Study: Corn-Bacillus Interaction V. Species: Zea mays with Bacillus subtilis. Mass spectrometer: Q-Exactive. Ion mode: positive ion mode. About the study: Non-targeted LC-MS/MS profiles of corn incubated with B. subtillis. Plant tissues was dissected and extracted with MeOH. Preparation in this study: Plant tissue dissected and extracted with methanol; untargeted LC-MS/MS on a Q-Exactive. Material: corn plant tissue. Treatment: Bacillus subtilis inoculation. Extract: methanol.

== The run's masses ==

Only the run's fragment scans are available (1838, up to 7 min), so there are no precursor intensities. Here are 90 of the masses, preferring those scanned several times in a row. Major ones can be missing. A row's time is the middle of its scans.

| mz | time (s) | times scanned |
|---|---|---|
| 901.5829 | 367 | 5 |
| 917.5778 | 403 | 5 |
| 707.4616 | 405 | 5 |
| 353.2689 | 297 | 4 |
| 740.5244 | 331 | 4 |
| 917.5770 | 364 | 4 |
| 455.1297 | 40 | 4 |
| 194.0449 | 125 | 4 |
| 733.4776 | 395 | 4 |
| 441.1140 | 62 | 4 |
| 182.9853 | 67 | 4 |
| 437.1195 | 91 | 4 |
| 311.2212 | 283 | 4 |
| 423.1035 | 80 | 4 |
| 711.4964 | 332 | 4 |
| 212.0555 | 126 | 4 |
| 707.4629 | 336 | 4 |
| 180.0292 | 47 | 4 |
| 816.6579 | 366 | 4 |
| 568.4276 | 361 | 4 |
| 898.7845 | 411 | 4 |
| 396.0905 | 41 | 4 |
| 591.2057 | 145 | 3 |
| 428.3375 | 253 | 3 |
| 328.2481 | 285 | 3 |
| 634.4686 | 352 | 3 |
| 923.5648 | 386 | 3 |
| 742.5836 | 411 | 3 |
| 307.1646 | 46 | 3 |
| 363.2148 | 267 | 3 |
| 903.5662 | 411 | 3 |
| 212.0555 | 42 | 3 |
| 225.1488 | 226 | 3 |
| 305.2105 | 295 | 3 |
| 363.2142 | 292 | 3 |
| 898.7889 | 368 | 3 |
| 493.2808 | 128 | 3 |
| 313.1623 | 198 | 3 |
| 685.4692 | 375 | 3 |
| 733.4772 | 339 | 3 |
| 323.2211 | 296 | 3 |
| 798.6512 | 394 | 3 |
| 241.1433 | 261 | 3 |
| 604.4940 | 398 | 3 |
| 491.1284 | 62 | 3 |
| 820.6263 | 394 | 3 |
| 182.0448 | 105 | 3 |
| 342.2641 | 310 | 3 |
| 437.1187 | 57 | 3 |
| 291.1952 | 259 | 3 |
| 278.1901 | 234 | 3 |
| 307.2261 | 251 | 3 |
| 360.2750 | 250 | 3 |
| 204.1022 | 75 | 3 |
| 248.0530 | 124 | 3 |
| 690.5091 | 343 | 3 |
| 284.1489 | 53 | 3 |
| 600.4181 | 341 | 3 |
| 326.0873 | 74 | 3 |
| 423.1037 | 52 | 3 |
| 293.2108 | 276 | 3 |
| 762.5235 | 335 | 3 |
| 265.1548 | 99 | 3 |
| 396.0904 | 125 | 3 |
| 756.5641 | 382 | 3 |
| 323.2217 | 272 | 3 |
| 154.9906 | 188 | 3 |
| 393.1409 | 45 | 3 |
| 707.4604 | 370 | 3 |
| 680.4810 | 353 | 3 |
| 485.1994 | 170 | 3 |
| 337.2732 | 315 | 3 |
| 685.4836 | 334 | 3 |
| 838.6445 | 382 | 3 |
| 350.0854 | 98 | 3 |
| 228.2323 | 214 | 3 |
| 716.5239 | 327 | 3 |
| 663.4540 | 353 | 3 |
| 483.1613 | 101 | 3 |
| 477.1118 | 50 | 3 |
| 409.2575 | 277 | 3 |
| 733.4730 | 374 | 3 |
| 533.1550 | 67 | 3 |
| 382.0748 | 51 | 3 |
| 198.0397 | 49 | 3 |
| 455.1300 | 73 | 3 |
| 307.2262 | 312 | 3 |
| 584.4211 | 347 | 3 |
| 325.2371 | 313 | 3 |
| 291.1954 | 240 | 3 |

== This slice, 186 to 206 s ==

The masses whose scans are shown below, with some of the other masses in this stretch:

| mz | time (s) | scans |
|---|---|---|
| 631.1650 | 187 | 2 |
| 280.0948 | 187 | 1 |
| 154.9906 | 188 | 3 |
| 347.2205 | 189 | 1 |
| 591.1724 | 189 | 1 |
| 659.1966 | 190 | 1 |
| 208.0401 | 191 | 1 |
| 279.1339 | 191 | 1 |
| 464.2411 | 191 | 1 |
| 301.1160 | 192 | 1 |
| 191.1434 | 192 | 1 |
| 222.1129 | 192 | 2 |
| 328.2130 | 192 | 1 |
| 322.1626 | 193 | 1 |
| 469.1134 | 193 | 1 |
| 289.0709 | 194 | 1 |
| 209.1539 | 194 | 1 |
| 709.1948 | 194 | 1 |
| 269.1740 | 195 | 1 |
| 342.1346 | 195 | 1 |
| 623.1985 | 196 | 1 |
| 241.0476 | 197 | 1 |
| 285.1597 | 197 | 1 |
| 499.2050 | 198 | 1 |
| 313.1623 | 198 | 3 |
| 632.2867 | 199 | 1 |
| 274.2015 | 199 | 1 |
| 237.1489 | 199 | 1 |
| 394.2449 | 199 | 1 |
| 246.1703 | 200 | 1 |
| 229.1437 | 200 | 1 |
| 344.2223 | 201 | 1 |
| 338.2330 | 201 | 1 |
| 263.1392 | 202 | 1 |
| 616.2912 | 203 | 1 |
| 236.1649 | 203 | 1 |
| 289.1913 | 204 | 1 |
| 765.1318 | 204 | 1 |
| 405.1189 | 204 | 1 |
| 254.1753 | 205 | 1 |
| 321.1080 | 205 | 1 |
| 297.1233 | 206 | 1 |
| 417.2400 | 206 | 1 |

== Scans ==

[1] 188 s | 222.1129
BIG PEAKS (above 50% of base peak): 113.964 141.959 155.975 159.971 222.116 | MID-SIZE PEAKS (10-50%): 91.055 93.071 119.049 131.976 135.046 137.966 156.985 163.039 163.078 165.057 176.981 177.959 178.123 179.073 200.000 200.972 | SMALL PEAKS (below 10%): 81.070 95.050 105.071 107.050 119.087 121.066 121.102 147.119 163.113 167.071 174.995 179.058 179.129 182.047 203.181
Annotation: Precursor loses CO2 to 178.123, C3H9N to 163.039, C5H7NO3 to 93.071. By mass alone: 167.071 C9H11O3+, 163.113 C11H15O+, 121.066 C8H9O+, 119.087 C9H11+, 107.050 C7H7O+, 105.071 C8H9+, 95.050 C6H7O+, 93.071 C7H9+, 81.070 C6H9+.

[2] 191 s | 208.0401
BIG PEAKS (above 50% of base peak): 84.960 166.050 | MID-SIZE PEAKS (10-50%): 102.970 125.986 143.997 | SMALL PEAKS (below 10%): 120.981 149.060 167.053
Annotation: Likely calcium adduct ion: CaC7H10N3O2+. This scan alone may not settle the call. Confidence 0.76.

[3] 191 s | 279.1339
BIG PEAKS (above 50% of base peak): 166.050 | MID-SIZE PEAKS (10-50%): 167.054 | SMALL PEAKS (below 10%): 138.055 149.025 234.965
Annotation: Best ion formula, uncertain: C14H19N2O4+. The call may need more than this one scan. Confidence 0.72.
Assigned peaks: m/z 166.050 C8H8NO3+ | m/z 138.055 C7H8NO2+
Candidates for C14H18N2O4 [M+H]+, with the chance of each: prolyltyrosine, O=C(O)C(Cc1ccc(O)cc1)NC(=O)C1CCCN1 0.31 | none of these 0.69

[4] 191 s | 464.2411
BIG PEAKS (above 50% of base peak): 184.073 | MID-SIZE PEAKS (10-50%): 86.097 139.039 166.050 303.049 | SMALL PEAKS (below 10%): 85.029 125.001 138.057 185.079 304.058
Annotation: By mass alone: 86.097 C5H12N+, 85.029 C4H5O2+.

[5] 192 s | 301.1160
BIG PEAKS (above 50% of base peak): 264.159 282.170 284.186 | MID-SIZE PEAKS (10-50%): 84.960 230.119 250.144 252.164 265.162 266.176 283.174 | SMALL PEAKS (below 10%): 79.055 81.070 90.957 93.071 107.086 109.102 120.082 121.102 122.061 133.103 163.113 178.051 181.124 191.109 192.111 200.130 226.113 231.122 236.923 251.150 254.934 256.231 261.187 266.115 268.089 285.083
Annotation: By mass alone: 121.102 C9H13+, 120.082 C8H10N+, 107.086 C8H11+, 93.071 C7H9+, 81.070 C6H9+.

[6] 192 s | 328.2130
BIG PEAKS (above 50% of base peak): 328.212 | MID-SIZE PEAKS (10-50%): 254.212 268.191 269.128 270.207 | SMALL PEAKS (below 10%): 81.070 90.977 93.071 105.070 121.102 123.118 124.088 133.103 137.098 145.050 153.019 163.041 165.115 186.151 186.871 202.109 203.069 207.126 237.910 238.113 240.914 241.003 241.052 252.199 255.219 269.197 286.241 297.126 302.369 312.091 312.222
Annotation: Best ion formula, uncertain: C17H30NO5+. This scan alone may not settle the call. Confidence 0.89.
Assigned peaks: m/z 328.212 C17H30NO5+ (precursor) | m/z 270.207 C15H28NO3+ loss of C2H2O2 | m/z 268.191 C15H26NO3+ loss of C2H4O2 | m/z 254.212 C15H28NO2+ loss of C2H2O3 | m/z 207.126 C12H17NO2+• | m/z 165.115 C10H15NO+• | m/z 153.019 C7H5O4+ | m/z 145.050 C6H9O4+ | m/z 121.102 C9H13+ | m/z 105.070 C8H9+ | m/z 93.071 C7H9+ | m/z 81.070 C6H9+

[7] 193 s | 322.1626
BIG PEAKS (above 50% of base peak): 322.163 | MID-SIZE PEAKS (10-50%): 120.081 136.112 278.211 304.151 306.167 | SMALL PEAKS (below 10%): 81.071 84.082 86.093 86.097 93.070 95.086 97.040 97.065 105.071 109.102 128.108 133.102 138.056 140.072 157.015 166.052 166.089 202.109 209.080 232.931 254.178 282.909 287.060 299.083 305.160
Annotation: Best ion formula, uncertain: C15H25NNaO5+. Confidence 0.58.
Assigned peaks: m/z 322.163 C15H25NNaO5+ (precursor) | m/z 305.160 C15H24NNaO4+• | m/z 304.151 C15H23NNaO4+ loss of H2O | m/z 209.080 C11H13O4+ | m/z 138.056 C7H8NO2+ | m/z 136.112 C9H14N+ | m/z 120.081 C8H10N+ | m/z 109.102 C8H13+ | m/z 105.071 C8H9+ | m/z 97.065 C6H9O+ | m/z 95.086 C7H11+ | m/z 93.070 C7H9+ | m/z 86.097 C5H12N+ | m/z 84.082 C5H10N+ | m/z 81.071 C6H9+

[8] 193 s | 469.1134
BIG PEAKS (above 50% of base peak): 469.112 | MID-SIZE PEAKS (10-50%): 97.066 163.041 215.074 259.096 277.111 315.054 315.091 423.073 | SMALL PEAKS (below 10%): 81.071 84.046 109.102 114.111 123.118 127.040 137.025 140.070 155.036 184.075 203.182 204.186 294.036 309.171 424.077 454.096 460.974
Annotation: Precursor loses C2H6O to 423.073. By mass alone: 123.118 C9H15+, 109.102 C8H13+, 97.066 C6H9O+, 81.071 C6H9+.

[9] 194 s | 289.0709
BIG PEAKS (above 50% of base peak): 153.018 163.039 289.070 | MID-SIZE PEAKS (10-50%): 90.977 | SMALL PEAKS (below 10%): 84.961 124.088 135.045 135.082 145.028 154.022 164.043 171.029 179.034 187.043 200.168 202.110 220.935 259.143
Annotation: Best ion formula, uncertain: C15H13O6+. May be an in-source fragment. Confidence 0.50.
Assigned peaks: m/z 289.070 C15H13O6+ (precursor) | m/z 179.034 C9H7O4+ | m/z 171.029 C7H7O5+ | m/z 163.039 C9H7O3+ | m/z 153.018 C7H5O4+ | m/z 145.028 C9H5O2+

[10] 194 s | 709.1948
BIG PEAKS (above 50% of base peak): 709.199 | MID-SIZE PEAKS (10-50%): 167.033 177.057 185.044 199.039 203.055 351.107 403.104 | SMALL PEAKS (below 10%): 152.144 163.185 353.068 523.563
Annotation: Best ion formula, uncertain: C30H38NaO18+. Confidence 0.61.
Assigned peaks: m/z 709.199 C30H38NaO18+ (precursor) | m/z 203.055 C8H11O6+ | m/z 199.039 C12H7O3+ | m/z 185.044 C8H9O5+ | m/z 167.033 C8H7O4+
Candidates for C30H38O18 [M+Na]+, with the chance of each: COc1cc(C=CC(=O)OCC2OC(COC(C)=O)(OC3OC(COC(C)=O)C(OC(C)=O)C(O)C3OC(C)=O)C(O)C2O)ccc1O 0.46 | none of these 0.54

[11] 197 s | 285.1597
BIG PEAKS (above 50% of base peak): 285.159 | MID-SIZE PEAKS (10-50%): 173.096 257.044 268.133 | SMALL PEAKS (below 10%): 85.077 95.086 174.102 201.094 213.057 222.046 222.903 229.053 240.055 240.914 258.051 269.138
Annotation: Best ion formula, uncertain: C17H21N2O2+.

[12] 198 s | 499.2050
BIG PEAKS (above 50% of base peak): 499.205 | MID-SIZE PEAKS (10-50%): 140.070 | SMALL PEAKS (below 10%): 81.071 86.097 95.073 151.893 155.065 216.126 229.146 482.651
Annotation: By mass alone: 86.097 C5H12N+, 81.071 C6H9+.

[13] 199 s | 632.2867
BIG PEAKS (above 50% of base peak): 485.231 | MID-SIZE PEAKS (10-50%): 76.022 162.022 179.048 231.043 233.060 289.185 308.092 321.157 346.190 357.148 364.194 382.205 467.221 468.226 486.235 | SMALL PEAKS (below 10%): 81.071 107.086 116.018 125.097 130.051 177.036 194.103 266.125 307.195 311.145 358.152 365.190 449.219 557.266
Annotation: Likely formula C28H45N3O11S ([M+H]+, ion C28H46N3O11S+). Confidence 0.79. Likely class: Carboxylic acids and derivatives. This scan alone may not settle the call.
Assigned peaks: m/z 364.194 C20H30NO3S+ | m/z 321.157 C17H23NO5+• | m/z 307.195 C15H31O4S+ | m/z 289.185 C15H29O3S+ | m/z 266.125 C10H20NO7+ | m/z 194.103 C7H16NO5+ | m/z 177.036 C10H9OS+ | m/z 162.022 C5H8NO3S+ | m/z 125.097 C8H13O+ | m/z 107.086 C8H11+ | m/z 81.071 C6H9+ | m/z 76.022 C2H6NS+

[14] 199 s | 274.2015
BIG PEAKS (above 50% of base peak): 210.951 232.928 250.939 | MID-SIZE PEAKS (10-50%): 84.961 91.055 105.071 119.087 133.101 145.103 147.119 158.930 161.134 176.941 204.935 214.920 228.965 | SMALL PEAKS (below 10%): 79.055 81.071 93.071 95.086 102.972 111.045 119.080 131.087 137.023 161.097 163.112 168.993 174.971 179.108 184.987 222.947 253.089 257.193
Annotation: Best ion formula, uncertain: C14H28NO4+. This scan alone may not settle the call. Some main peaks are unassigned, so the spectrum may be mixed.

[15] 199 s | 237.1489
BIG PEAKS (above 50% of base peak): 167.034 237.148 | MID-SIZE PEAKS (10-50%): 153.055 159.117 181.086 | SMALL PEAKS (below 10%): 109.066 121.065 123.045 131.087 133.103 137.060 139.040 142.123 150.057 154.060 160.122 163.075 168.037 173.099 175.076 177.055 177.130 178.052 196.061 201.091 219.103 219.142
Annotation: Likely formula C14H20O3 ([M+H]+, ion C14H21O3+).

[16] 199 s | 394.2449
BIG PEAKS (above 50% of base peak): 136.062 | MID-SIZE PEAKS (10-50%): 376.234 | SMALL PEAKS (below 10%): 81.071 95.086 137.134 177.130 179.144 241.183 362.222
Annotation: Best ion formula, uncertain: C18H36NO8+. This ion alone may not settle the call.

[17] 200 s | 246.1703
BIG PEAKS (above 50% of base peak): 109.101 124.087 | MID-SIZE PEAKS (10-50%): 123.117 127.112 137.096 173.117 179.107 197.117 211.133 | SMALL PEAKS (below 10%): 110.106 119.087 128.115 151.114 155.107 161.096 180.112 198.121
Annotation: Likely formula C12H20O4 ([M+NH4]+, ion C12H24NO4+). Confidence 0.96. Likely class: Keto acids and derivatives.
Assigned peaks: m/z 211.133 C12H19O3+ loss of H2O + NH3 | m/z 197.117 C11H17O3+ | m/z 179.107 C11H15O2+ | m/z 173.117 C9H17O3+ loss of C3H7NO | m/z 161.096 C11H13O+ | m/z 155.107 C9H15O2+ loss of C3H9NO2 | m/z 137.096 C9H13O+ | m/z 127.112 C8H15O+ | m/z 123.117 C9H15+ | m/z 109.101 C8H13+

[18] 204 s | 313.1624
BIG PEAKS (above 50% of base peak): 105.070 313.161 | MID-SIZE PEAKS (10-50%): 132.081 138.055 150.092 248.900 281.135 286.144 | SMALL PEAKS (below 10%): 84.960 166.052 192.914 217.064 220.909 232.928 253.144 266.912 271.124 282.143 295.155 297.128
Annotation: Likely formula C14H26O6 ([M+Na]+, ion C14H26NaO6+). This scan alone may not settle the call. Confidence 0.75.
Assigned peaks: m/z 313.161 C14H26NaO6+ (precursor) | m/z 281.135 C13H22NaO5+ loss of CH4O | m/z 253.144 C14H21O4+ | m/z 105.070 C8H9+

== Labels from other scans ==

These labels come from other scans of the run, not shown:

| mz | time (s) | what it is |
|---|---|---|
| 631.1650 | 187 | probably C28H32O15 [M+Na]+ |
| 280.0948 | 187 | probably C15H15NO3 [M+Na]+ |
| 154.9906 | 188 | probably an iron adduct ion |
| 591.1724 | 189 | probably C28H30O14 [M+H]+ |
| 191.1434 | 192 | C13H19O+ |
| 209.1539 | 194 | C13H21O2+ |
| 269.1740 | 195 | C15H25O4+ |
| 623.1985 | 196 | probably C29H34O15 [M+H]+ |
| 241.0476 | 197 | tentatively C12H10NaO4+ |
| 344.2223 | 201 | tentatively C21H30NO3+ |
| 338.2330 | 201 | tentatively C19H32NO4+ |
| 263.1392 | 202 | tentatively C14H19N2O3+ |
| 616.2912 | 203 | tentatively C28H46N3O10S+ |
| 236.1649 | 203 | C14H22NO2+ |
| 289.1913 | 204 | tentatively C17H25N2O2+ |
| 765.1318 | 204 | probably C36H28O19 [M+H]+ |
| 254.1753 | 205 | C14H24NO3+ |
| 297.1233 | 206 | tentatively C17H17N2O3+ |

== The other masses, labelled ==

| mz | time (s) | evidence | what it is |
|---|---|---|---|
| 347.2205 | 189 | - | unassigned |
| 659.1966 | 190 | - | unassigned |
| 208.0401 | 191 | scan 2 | probably a calcium adduct ion |
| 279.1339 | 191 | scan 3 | tentatively C14H19N2O4+ |
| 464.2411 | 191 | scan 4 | unassigned |
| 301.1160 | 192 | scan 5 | unassigned |
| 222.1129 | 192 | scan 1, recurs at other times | unassigned (perhaps background, or a peak's tail) |
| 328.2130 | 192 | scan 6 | tentatively C17H30NO5+ |
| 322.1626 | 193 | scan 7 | tentatively C15H25NNaO5+ |
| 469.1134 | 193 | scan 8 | unassigned |
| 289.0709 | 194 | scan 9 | tentatively C15H13O6+ |
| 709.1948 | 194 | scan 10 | tentatively C30H38NaO18+ |
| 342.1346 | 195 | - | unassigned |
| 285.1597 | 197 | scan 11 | tentatively C17H21N2O2+ |
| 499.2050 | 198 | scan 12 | unassigned |
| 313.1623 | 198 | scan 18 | probably C14H26O6 [M+Na]+ |
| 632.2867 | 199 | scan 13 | probably C28H45N3O11S [M+H]+ |
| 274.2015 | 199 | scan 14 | tentatively C14H28NO4+ (the spectrum may be mixed) |
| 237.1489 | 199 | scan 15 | probably C14H20O3 [M+H]+ |
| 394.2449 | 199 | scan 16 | tentatively C18H36NO8+ |
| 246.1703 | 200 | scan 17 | probably C12H20O4 [M+NH4]+ |
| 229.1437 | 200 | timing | probably [M+H]+ of the molecule that gives 246.1703 (C12H20O4) |
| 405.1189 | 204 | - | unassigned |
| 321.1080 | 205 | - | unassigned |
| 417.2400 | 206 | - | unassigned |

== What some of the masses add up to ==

- At 200 s, 2 masses probably come from one molecule, C12H20O4: 246.1703 [M+NH4]+ and 229.1437 [M+H]+.